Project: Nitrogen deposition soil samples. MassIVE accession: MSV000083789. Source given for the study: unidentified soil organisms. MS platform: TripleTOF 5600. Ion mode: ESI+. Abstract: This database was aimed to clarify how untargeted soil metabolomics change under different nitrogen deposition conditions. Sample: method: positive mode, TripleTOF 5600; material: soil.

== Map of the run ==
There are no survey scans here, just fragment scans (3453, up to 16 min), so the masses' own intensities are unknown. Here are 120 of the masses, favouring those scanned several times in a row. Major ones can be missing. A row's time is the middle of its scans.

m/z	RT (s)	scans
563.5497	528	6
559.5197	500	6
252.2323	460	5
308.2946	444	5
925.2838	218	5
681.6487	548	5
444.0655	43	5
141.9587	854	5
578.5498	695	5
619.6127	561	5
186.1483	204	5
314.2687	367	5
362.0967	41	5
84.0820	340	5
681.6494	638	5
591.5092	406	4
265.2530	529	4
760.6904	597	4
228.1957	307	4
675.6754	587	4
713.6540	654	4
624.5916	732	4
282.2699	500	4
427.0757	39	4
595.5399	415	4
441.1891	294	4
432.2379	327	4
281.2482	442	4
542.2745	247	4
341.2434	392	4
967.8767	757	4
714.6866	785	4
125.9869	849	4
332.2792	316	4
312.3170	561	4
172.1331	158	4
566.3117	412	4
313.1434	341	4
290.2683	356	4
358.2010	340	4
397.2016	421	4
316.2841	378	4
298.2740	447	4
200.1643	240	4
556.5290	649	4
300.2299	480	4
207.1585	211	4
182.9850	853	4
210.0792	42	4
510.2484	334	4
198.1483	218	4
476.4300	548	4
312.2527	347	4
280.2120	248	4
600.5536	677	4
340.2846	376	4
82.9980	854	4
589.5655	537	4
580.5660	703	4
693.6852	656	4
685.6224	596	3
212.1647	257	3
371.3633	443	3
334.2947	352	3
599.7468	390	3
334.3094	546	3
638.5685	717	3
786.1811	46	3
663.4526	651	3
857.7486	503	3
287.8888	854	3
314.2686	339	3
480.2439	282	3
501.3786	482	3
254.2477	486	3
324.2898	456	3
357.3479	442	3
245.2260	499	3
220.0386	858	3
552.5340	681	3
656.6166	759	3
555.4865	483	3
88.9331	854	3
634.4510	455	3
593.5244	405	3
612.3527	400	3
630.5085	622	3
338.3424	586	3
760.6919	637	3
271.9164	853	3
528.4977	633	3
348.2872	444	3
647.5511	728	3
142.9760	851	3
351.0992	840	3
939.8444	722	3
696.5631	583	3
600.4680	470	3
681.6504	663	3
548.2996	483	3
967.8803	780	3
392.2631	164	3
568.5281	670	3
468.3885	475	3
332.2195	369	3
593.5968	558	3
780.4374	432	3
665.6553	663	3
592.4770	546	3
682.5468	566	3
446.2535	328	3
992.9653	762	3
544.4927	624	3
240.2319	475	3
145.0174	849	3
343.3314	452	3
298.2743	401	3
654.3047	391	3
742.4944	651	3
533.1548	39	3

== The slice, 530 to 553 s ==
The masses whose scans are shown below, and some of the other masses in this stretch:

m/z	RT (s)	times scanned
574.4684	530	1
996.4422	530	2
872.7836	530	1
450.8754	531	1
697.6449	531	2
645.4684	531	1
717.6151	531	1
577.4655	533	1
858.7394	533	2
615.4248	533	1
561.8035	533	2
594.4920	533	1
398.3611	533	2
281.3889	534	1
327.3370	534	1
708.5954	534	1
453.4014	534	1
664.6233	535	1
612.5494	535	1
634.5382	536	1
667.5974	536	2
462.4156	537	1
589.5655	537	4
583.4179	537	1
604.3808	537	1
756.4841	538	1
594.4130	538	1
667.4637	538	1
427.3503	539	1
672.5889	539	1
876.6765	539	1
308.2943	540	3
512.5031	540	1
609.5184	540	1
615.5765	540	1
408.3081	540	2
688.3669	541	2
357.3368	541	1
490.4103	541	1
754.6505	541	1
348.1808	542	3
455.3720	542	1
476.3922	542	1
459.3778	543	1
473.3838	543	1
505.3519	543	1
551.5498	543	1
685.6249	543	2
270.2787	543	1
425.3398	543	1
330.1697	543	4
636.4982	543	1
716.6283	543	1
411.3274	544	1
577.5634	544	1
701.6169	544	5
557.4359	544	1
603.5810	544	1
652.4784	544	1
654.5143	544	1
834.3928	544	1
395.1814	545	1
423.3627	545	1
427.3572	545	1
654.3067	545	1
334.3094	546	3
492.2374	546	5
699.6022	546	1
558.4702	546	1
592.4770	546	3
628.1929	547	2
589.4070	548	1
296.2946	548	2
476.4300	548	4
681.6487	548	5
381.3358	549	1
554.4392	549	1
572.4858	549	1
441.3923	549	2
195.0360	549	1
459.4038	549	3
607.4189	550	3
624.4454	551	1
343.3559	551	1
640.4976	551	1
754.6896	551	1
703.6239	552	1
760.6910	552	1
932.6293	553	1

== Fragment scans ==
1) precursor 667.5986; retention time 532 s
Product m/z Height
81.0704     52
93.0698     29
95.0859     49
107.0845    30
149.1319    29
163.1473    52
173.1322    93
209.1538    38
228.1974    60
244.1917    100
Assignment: By mass alone: 173.1322 C13H17+, 163.1473 C12H19+, 149.1319 C11H17+, 95.0859 C7H11+, 93.0698 C7H9+, 81.0704 C6H9+.

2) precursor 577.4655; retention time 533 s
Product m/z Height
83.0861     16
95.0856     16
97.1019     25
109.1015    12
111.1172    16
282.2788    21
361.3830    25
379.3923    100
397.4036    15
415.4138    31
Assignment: [M+H]+ of C32H64O8; probably CC(O)CCCCCCCCCCCCCCCCCCCCCC(O)CCOC1OC(CO)C(O)C(O)C1O or a near isomer. Estimated probability 0.87. Class: Fatty Acyls.
Ranked candidates for C32H64O8 [M+H]+: CC(O)CCCCCCCCCCCCCCCCCCCCCC(O)CCOC1OC(CO)C(O)C(O)C1O (0.41) | other (0.59)
Peaks: 83.0861 C6H11+ | 95.0856 C7H11+ | 97.1019 C7H13+ | 109.1015 C8H13+ | 111.1172 C8H15+ | 379.3923 C26H51O+ | 397.4036 C26H53O2+ | 415.4138 C26H55O3+

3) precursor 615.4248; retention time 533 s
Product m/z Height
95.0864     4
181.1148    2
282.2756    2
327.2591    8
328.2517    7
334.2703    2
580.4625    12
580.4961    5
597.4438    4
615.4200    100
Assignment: Elutes with scan 2, and the two masses fit one molecule, C32H64O8, as [M+H]+ there and [M+K]+ here. So this ion is probably C32H64KO8+.

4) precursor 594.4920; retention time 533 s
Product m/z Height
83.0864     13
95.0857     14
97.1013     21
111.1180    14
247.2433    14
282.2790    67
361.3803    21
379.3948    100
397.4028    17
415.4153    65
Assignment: Elutes with scan 2, and together they fit one molecule, C32H64O8, as [M+H]+ there and [M+NH4]+ here. The ion is then C32H68NO8+.
Peaks: 83.0864 C6H11+ | 95.0857 C7H11+ | 97.1013 C7H13+ | 247.2433 C18H31+ | 282.2790 C18H36NO+ | 397.4028 C26H53O2+ | 415.4153 C26H55O3+

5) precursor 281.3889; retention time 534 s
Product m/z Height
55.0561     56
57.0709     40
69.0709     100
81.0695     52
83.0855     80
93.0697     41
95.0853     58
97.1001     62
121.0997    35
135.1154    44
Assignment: By mass alone: 81.0695 C6H9+, 69.0709 C5H9+, 57.0709 C4H9+.

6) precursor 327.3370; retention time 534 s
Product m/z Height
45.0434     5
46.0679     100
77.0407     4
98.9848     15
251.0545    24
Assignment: Tentative composition C20H43N2O+. A better scan would help confirm this. Much of the strong signal is not assigned to this ion.

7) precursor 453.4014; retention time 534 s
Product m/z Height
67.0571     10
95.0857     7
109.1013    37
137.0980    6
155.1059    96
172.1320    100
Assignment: By mass alone: 109.1013 C8H13+, 95.0857 C7H11+.

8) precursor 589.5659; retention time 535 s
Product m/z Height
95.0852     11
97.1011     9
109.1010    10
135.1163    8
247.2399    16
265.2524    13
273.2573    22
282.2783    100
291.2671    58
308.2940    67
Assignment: Tentative composition C38H73N2O2+. Estimated probability 0.71.
Peaks: 95.0852 C7H11+ | 97.1011 C7H13+ | 109.1010 C8H13+ | 135.1163 C10H15+ | 265.2524 C18H33O+ | 273.2573 C20H33+ | 282.2783 C18H36NO+ | 291.2671 C20H35O+ | 308.2940 C20H38NO+

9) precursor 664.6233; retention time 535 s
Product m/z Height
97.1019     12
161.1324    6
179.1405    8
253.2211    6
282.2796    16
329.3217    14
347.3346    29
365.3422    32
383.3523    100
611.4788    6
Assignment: Tentative composition C42H82NO4+. Estimated probability 0.64.
Peaks: 97.1019 C7H13+ | 161.1324 C12H17+ | 282.2796 C18H36NO+ | 329.3217 C24H41+ | 365.3422 C24H45O2+ | 383.3523 C24H47O3+

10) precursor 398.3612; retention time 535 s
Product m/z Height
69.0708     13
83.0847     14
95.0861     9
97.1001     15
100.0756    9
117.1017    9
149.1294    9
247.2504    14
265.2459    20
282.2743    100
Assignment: By mass alone: 117.1017 C5H13N2O+, 97.1001 C7H13+, 95.0861 C7H11+, 83.0847 C6H11+, 69.0708 C5H9+.

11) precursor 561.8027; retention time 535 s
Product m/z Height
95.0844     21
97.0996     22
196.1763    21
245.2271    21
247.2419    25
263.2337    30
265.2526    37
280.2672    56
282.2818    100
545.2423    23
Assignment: No confident match or formula.

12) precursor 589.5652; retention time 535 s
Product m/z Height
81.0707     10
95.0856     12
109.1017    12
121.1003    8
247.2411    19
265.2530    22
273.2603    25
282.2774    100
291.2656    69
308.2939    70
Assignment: Ion C38H73N2O2+, likely [M+H]+ of C38H72N2O2; structure open. Estimated probability 0.70.
Peaks: 81.0707 C6H9+ | 95.0856 C7H11+ | 109.1017 C8H13+ | 121.1003 C9H13+ | 247.2411 C18H31+ | 265.2530 C18H33O+ | 282.2774 C18H36NO+ | 308.2939 C20H38NO+

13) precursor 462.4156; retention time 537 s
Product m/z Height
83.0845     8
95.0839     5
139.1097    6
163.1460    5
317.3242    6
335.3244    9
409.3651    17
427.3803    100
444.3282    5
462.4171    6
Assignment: Probably MG 23:0;O, C26H52O5, as [M+NH4]+. A better scan would help confirm this. Estimated probability 0.70.
Peaks: 83.0845 C6H11+ | 409.3651 C26H49O3+ (loss of 2 H2O + NH3) | 427.3803 C26H51O4+ (loss of H2O + NH3) | 462.4171 C26H56NO5+ (precursor)

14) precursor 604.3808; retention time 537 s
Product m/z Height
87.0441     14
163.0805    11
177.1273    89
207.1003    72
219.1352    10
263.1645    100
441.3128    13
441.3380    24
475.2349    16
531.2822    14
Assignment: [M+NH4]+ of C34H50O8; best candidate, uncertain: Cc1cc(CCC(=O)OCCOCCOCCOC(=O)CCc2cc(C)c(O)c(C(C)(C)C)c2)cc(C(C)(C)C)c1O. Estimated probability 0.60.
Ranked candidates for C34H50O8 [M+NH4]+: Cc1cc(CCC(=O)OCCOCCOCCOC(=O)CCc2cc(C)c(O)c(C(C)(C)C)c2)cc(C(C)(C)C)c1O (0.60) | other (0.40)
Peaks: 87.0441 C4H7O2+ | 177.1273 C12H17O+ | 207.1003 C12H15O3+ | 263.1645 C16H23O3+ | 441.3128 C32H41O+ | 441.3380 C29H45O3+ | 475.2349 C26H35O8+

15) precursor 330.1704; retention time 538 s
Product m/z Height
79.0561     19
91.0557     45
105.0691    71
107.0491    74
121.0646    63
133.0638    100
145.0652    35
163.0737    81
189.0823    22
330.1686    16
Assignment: [M+NH4]+ of C19H20O4; a weak lead is c1cc(OCC2CO2)ccc1Cc1ccc(OCC2CO2)cc1 or something close to it. Estimated probability 0.56. Class: Benzene and substituted derivatives.
Ranked candidates for C19H20O4 [M+NH4]+: c1cc(OCC2CO2)ccc1Cc1ccc(OCC2CO2)cc1 (0.30) | c1ccc(OCC2CO2)c(Cc2ccccc2OCC2CO2)c1 (0.12) | c1ccc(OCC2CO2)c(Cc2ccc(OCC3CO3)cc2)c1 (0.07) | other (0.51)
Peaks: 105.0691 C8H9+ | 107.0491 C7H7O+ | 121.0646 C8H9O+ | 133.0638 C9H9O+ | 145.0652 C10H9O+ | 330.1686 C19H24NO4+ (precursor)

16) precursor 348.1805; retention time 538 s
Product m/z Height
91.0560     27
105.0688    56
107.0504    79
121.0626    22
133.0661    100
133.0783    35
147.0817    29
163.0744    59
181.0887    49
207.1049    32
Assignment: The ion is C19H26NO5+. A better scan would help confirm this.

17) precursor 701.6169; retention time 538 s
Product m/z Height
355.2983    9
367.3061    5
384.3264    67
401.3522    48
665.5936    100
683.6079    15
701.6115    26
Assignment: [M+H]+ of C44H80N2O4; a weak lead is CCCCCCC(O)CCCCCCCCCCC(=O)NCc1cccc(CNC(=O)CCCCCCCCCCC(O)CCCCCC)c1 or something close to it. Estimated probability 0.55. Class: Fatty Acyls.
Peaks: 355.2983 C25H39O+ | 384.3264 C26H42NO+ | 401.3522 C26H45N2O+ | 665.5936 C44H77N2O2+ (loss of 2 H2O) | 683.6079 C44H79N2O3+ (loss of H2O) | 701.6115 C44H81N2O4+ (precursor)

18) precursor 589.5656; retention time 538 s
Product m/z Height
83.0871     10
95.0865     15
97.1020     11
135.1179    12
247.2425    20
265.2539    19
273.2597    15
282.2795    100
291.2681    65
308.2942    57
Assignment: Tentative composition C38H73N2O2+. Estimated probability 0.71.
Peaks: 95.0865 C7H11+ | 97.1020 C7H13+ | 247.2425 C18H31+ | 265.2539 C18H33O+ | 282.2795 C18H36NO+ | 291.2681 C20H35O+ | 308.2942 C20H38NO+

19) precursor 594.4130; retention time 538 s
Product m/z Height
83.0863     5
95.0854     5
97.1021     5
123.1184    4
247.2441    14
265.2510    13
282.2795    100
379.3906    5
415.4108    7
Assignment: Tentative composition C30H61NO8P+. A better scan would help confirm this. Estimated probability 0.59.
Ranked candidates for C30H60NO8P [M+H]+: CCCCCCCCCCCCCCCC(=O)NCCOP(=O)(O)OCC(O)COC(=O)CCCCCCCC (0.19) | other (0.81)
Peaks: 83.0863 C6H11+ | 95.0854 C7H11+ | 97.1021 C7H13+ | 265.2510 C18H33O+ | 282.2795 C18H36NO+ | 379.3906 C26H51O+

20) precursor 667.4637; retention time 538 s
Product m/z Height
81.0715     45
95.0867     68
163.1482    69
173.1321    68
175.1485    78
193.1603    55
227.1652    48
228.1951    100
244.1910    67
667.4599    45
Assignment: By mass alone: 173.1321 C13H17+, 163.1482 C12H19+.

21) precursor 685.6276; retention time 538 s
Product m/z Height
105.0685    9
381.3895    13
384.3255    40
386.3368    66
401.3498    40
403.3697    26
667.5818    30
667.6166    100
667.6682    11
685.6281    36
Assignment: Ion C44H81N2O3+, likely [M+H]+ of C44H80N2O3; structure open. A better scan would help confirm this. Estimated probability 0.76.
Ranked candidates for C44H80N2O3 [M+H]+: CCCCCCCCCCCCCCCCCC(=O)NCc1cccc(CNC(=O)CCCCCCCCCCC(O)CCCCCC)c1 (0.15) | CCCCCCCCCCCCCCCCCC(=O)NCc1cccc(CNC(=O)CCCCCCCCCCCCCCCCCO)c1 (in silico) (0.10) | other (0.75)
Peaks: 384.3255 C26H42NO+ | 401.3498 C26H45N2O+ | 403.3697 C26H47N2O+ | 667.6166 C44H79N2O2+ (loss of H2O) | 685.6281 C44H81N2O3+ (precursor)

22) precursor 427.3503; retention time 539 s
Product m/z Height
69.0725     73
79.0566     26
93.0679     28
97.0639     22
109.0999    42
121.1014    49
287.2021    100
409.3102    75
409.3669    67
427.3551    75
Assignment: By mass alone: 121.1014 C9H13+.

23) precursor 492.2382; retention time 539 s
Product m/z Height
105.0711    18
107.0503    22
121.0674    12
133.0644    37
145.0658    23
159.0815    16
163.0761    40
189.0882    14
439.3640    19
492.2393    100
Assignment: The ion is C29H34NO6+. A better scan would help confirm this.

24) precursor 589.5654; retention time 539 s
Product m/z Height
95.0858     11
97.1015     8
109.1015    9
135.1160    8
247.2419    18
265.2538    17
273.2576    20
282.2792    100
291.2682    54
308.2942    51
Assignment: Ion C38H73N2O2+, likely [M+H]+ of C38H72N2O2; structure open. Estimated probability 0.71.
Peaks: 95.0858 C7H11+ | 97.1015 C7H13+ | 109.1015 C8H13+ | 135.1160 C10H15+ | 247.2419 C18H31+ | 265.2538 C18H33O+ | 273.2576 C20H33+ | 282.2792 C18H36NO+ | 291.2682 C20H35O+ | 308.2942 C20H38NO+

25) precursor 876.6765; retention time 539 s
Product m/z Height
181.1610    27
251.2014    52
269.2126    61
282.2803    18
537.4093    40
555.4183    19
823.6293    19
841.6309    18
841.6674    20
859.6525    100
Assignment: Tentative composition C48H94NO12+. Estimated probability 0.69.
Peaks: 251.2014 C16H27O2+ | 269.2126 C16H29O3+ | 282.2803 C18H36NO+ | 823.6293 C48H87O10+ (loss of 2 H2O + NH3) | 841.6674 C48H91NO10+• | 859.6525 C48H91O12+ (loss of NH3)

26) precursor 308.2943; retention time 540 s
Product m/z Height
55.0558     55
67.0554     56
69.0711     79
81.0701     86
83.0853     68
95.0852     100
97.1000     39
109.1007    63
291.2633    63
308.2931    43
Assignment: Ion C20H38NO+, likely [M+H]+ of C20H37NO; structure open. Estimated probability 0.75.
Peaks: 81.0701 C6H9+ | 83.0853 C6H11+ | 95.0852 C7H11+ | 109.1007 C8H13+ | 308.2931 C20H38NO+ (precursor)

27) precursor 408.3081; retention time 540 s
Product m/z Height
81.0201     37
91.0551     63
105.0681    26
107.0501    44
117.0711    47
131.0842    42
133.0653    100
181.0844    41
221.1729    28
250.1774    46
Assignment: Tentative composition C24H42NO4+. A better scan would help confirm this. Estimated probability 0.77.
Peaks: 81.0201 C4H3NO+• | 91.0551 C7H7+ | 107.0501 C7H7O+ | 133.0653 C9H9O+

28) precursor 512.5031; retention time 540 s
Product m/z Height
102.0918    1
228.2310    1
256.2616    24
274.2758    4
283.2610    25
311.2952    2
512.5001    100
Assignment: Tentative composition C32H66NO3+. This spectrum alone may not be enough to confirm it.

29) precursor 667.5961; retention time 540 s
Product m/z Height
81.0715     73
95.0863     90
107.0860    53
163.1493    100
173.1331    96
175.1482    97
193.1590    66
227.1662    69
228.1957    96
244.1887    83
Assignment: By mass alone: 173.1331 C13H17+, 107.0860 C8H11+, 95.0863 C7H11+.

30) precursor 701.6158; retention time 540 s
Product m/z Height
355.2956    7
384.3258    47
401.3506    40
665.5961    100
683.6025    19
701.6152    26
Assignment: [M+H]+ of C44H80N2O4; a weak lead is CCCCCCC(O)CCCCCCCCCCC(=O)NCc1cccc(CNC(=O)CCCCCCCCCCC(O)CCCCCC)c1 or something close to it. Estimated probability 0.55. Class: Fatty Acyls.
Peaks: 355.2956 C20H39N2O3+ | 384.3258 C26H42NO+ | 401.3506 C26H45N2O+ | 665.5961 C44H77N2O2+ (loss of 2 H2O) | 701.6152 C44H81N2O4+ (precursor)

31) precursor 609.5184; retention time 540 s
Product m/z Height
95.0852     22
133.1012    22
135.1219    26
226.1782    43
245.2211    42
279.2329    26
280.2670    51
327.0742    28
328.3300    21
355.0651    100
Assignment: By mass alone: 133.1012 C10H13+, 95.0852 C7H11+.

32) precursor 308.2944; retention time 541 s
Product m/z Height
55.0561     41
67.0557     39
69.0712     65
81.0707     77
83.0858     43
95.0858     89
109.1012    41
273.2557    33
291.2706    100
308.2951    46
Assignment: The ion is C20H38NO+. Estimated probability 1.00.
Peaks: 81.0707 C6H9+ | 83.0858 C6H11+ | 95.0858 C7H11+ | 109.1012 C8H13+ | 273.2557 C20H33+ (loss of H2O + NH3) | 308.2951 C20H38NO+ (precursor)

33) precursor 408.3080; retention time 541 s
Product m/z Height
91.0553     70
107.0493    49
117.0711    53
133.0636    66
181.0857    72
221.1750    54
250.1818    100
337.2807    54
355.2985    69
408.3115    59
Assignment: Tentative composition C24H42NO4+. A better scan would help confirm this. Estimated probability 0.71.
Peaks: 91.0553 C7H7+ | 107.0493 C7H7O+ | 133.0636 C9H9O+ | 181.0857 C10H13O3+ | 221.1750 C11H25O4+ | 408.3115 C24H42NO4+ (precursor)

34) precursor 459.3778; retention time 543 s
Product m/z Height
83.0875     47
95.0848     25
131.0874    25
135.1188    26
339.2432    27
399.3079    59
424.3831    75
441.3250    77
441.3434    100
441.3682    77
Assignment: Precursor loses H2O to 441.3682. By mass alone: 95.0848 C7H11+.

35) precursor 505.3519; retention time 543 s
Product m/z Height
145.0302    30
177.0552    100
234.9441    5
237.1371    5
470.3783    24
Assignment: Ion C30H49O6+, likely [M+H]+ of C30H48O6; structure open. Estimated probability 0.93. Class: Cinnamic acids and derivatives. A better scan would help confirm this.
Ranked candidates: COc1cc(C=CC(=O)OCCCCCCCCCCCCCCCCCCCC(=O)O)ccc1O as [M+H]+ (in silico) (0.18) | CCCCCCCCCCCCCCCCC(O)C(O)C(O)COC(=O)C=Cc1ccc(O)c(OC)c1 as [M+H-H2O]+ (0.03) | other (0.79)
Peaks: 177.0552 C10H9O3+

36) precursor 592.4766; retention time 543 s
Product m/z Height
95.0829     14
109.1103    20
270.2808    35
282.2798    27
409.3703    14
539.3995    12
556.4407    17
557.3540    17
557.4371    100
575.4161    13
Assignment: The ion is C32H66NO8+. A better scan would help confirm this. Estimated probability 0.92.
Peaks: 270.2808 C17H36NO+ | 282.2798 C18H36NO+ | 557.4371 C32H61O7+ (loss of H2O + NH3)

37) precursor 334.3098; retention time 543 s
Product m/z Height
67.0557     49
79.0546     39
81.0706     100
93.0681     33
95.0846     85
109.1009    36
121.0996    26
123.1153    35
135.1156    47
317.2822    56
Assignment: Ranked ion formulas (unconfirmed): C22H40NO+, score 0.76. If right, neutral C22H39NO, [M+H]+. If C22H40NO+: peaks explained: 317.2822 C22H37O+, 109.1009 C8H13+, 95.0846 C7H11+, 81.0706 C6H9+, 79.0546 C6H7+. Precursor loses NH3 to 317.2822.

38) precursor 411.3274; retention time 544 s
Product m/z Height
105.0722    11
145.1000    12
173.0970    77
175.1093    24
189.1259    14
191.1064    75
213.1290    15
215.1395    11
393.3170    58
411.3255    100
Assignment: Tentative composition C28H43O2+. A better scan would help confirm this. Estimated probability 0.88.
Peaks: 173.0970 C12H13O+ | 191.1064 C12H15O2+ | 393.3170 C28H41O+ (loss of H2O) | 411.3255 C28H43O2+ (precursor)

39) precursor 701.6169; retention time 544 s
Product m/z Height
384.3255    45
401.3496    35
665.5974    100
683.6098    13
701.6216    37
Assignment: [M+H]+ of C44H80N2O4; a weak lead is CCCCCCC(O)CCCCCCCCCCC(=O)NCc1cccc(CNC(=O)CCCCCCCCCCC(O)CCCCCC)c1 or something close to it. Estimated probability 0.55. Class: Fatty Acyls.
Peaks: 384.3255 C26H42NO+ | 665.5974 C44H77N2O2+ (loss of 2 H2O) | 683.6098 C44H79N2O3+ (loss of H2O) | 701.6216 C44H81N2O4+ (precursor)

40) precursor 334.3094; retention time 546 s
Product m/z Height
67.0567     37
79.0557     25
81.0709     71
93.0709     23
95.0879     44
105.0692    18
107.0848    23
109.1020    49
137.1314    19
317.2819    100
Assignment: The ion is C22H40NO+. Estimated probability 1.00.
Peaks: 81.0709 C6H9+ | 93.0709 C7H9+ | 105.0692 C8H9+ | 107.0848 C8H11+ | 109.1020 C8H13+ | 137.1314 C10H17+ | 317.2819 C22H37O+ (loss of NH3)

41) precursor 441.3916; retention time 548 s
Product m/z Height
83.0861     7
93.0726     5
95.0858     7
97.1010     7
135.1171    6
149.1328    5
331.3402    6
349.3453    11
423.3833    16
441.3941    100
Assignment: The ion is C27H53O4+. Estimated probability 0.99. Class: Glycerolipids.
Peaks: 83.0861 C6H11+ | 95.0858 C7H11+ | 97.1010 C7H13+ | 135.1171 C10H15+ | 149.1328 C11H17+ | 349.3453 C24H45O+ (loss of C3H8O3) | 423.3833 C27H51O3+ (loss of H2O) | 441.3941 C27H53O4+ (precursor)

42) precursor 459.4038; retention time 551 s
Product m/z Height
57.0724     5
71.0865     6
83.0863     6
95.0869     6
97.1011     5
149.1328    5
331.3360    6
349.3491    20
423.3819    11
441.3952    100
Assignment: Probably MG 24:0;O, C27H54O5, as [M+H]+. Estimated probability 0.70.
Peaks: 71.0865 C5H11+ | 83.0863 C6H11+ | 97.1011 C7H13+ | 149.1328 C11H17+ | 331.3360 C24H43+ | 423.3819 C27H51O3+ (loss of 2 H2O) | 441.3952 C27H53O4+ (loss of H2O)

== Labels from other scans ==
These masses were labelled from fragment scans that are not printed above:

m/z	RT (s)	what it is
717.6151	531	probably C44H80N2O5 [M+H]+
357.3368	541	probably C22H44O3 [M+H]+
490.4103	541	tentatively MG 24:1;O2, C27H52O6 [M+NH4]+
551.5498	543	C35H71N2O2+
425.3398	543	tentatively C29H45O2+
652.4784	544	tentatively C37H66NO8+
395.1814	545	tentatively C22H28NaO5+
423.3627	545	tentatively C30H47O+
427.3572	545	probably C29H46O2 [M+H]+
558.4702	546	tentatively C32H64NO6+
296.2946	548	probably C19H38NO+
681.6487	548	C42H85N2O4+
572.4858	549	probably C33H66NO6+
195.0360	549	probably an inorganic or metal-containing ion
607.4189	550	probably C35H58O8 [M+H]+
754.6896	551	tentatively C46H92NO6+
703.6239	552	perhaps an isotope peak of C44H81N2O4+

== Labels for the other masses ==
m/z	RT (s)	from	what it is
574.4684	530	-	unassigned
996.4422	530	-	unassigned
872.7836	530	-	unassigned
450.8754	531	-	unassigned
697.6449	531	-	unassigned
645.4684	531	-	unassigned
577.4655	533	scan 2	likely CC(O)CCCCCCCCCCCCCCCCCCCCCC(O)CCOC1OC(CO)C(O)C(O)C1O or an isomer, C32H64O8 [M+H]+
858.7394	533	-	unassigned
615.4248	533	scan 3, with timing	probably [M+K]+ of the molecule that gives 577.4655 (C32H64O8)
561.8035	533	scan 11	unassigned
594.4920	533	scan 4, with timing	probably [M+NH4]+ of the molecule that gives 577.4655 (C32H64O8)
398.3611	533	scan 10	unassigned
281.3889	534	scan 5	unassigned
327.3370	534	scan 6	tentatively C20H43N2O+ (the spectrum may be mixed)
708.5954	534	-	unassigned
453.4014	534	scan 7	unassigned
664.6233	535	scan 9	tentatively C42H82NO4+
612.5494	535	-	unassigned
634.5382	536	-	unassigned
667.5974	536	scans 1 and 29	unassigned
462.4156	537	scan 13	likely MG 23:0;O, C26H52O5 [M+NH4]+
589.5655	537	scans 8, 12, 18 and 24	probably C38H72N2O2 [M+H]+
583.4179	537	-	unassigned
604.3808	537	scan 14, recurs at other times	tentatively Cc1cc(CCC(=O)OCCOCCOCCOC(=O)CCc2cc(C)c(O)c(C(C)(C)C)c2)cc(C(C)(C)C)c1O, C34H50O8 [M+NH4]+, usually a lab contaminant (perhaps background, or a peak's tail)
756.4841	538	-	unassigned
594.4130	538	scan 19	tentatively C30H61NO8P+
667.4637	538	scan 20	unassigned
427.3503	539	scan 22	unassigned
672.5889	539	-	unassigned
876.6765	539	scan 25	tentatively C48H94NO12+
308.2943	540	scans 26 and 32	probably C20H37NO [M+H]+
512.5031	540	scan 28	tentatively C32H66NO3+
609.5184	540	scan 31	unassigned
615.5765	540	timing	probably [2M+H]+ of the molecule that gives 308.2943 (C20H37NO)
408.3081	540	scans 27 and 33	tentatively C24H42NO4+
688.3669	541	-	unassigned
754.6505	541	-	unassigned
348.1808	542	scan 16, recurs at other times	probably C19H26NO5+ (perhaps background, or a peak's tail)
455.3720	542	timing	probably [M+H-H2O]+ of the molecule that gives 490.4103 (tentatively MG 24:1;O2)
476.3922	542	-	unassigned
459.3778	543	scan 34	unassigned
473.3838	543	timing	probably [M+H]+ of the molecule that gives 490.4103 (tentatively MG 24:1;O2)
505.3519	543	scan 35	probably C30H48O6 [M+H]+
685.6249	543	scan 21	probably C44H80N2O3 [M+H]+
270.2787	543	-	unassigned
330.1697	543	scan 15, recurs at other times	tentatively c1cc(OCC2CO2)ccc1Cc1ccc(OCC2CO2)cc1 or an isomer, C19H20O4 [M+NH4]+, usually a lab contaminant (perhaps background, or a peak's tail)
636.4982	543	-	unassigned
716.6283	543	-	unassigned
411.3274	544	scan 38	tentatively C28H43O2+
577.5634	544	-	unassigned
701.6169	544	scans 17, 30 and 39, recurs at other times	tentatively CCCCCCC(O)CCCCCCCCCCC(=O)NCc1cccc(CNC(=O)CCCCCCCCCCC(O)CCCCCC)c1 or an isomer, C44H80N2O4 [M+H]+, usually a lab contaminant (perhaps background, or a peak's tail)
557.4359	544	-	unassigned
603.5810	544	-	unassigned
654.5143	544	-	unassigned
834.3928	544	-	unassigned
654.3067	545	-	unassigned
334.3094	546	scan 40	C22H40NO+
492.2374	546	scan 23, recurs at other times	probably C29H34NO6+ (perhaps background, or a peak's tail)
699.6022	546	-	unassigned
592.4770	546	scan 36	probably C32H66NO8+
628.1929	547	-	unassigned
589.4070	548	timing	probably [M+H-H2O]+ of the molecule that gives 607.4189 (C35H58O8)
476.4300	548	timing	probably [M+NH4]+ of the molecule that gives 459.4038 (likely MG 24:0;O)
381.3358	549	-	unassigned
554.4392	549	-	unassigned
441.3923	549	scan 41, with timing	probably [M+H-H2O]+ of the molecule that gives 459.4038 (likely MG 24:0;O)
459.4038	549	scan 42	likely MG 24:0;O, C27H54O5 [M+H]+
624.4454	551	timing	probably [M+NH4]+ of the molecule that gives 607.4189 (C35H58O8)
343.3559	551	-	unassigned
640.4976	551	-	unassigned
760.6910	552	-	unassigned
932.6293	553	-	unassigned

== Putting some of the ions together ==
- At 533 s, 3 masses probably come from one molecule, likely CC(O)CCCCCCCCCCCCCCCCCCCCCC(O)CCOC1OC(CO)C(O)C(O)C1O or an isomer (C32H64O8): 577.4655 [M+H]+, 594.4920 [M+NH4]+ and 615.4248 [M+K]+.
- At 540 s, 2 masses probably come from one molecule, C20H37NO: 308.2943 [M+H]+ and 615.5765 [2M+H]+.
- At 541 s, 3 masses probably come from one molecule, tentatively MG 24:1;O2 (C27H52O6): 490.4103 [M+NH4]+, 473.3838 [M+H]+ and 455.3720 [M+H-H2O]+.
- At 549 s, 3 masses probably come from one molecule, likely MG 24:0;O (C27H54O5): 459.4038 [M+H]+, 476.4300 [M+NH4]+ and 441.3923 [M+H-H2O]+.
- At 550 s, 3 masses probably come from one molecule, C35H58O8: 607.4189 [M+H]+, 624.4454 [M+NH4]+ and 589.4070 [M+H-H2O]+.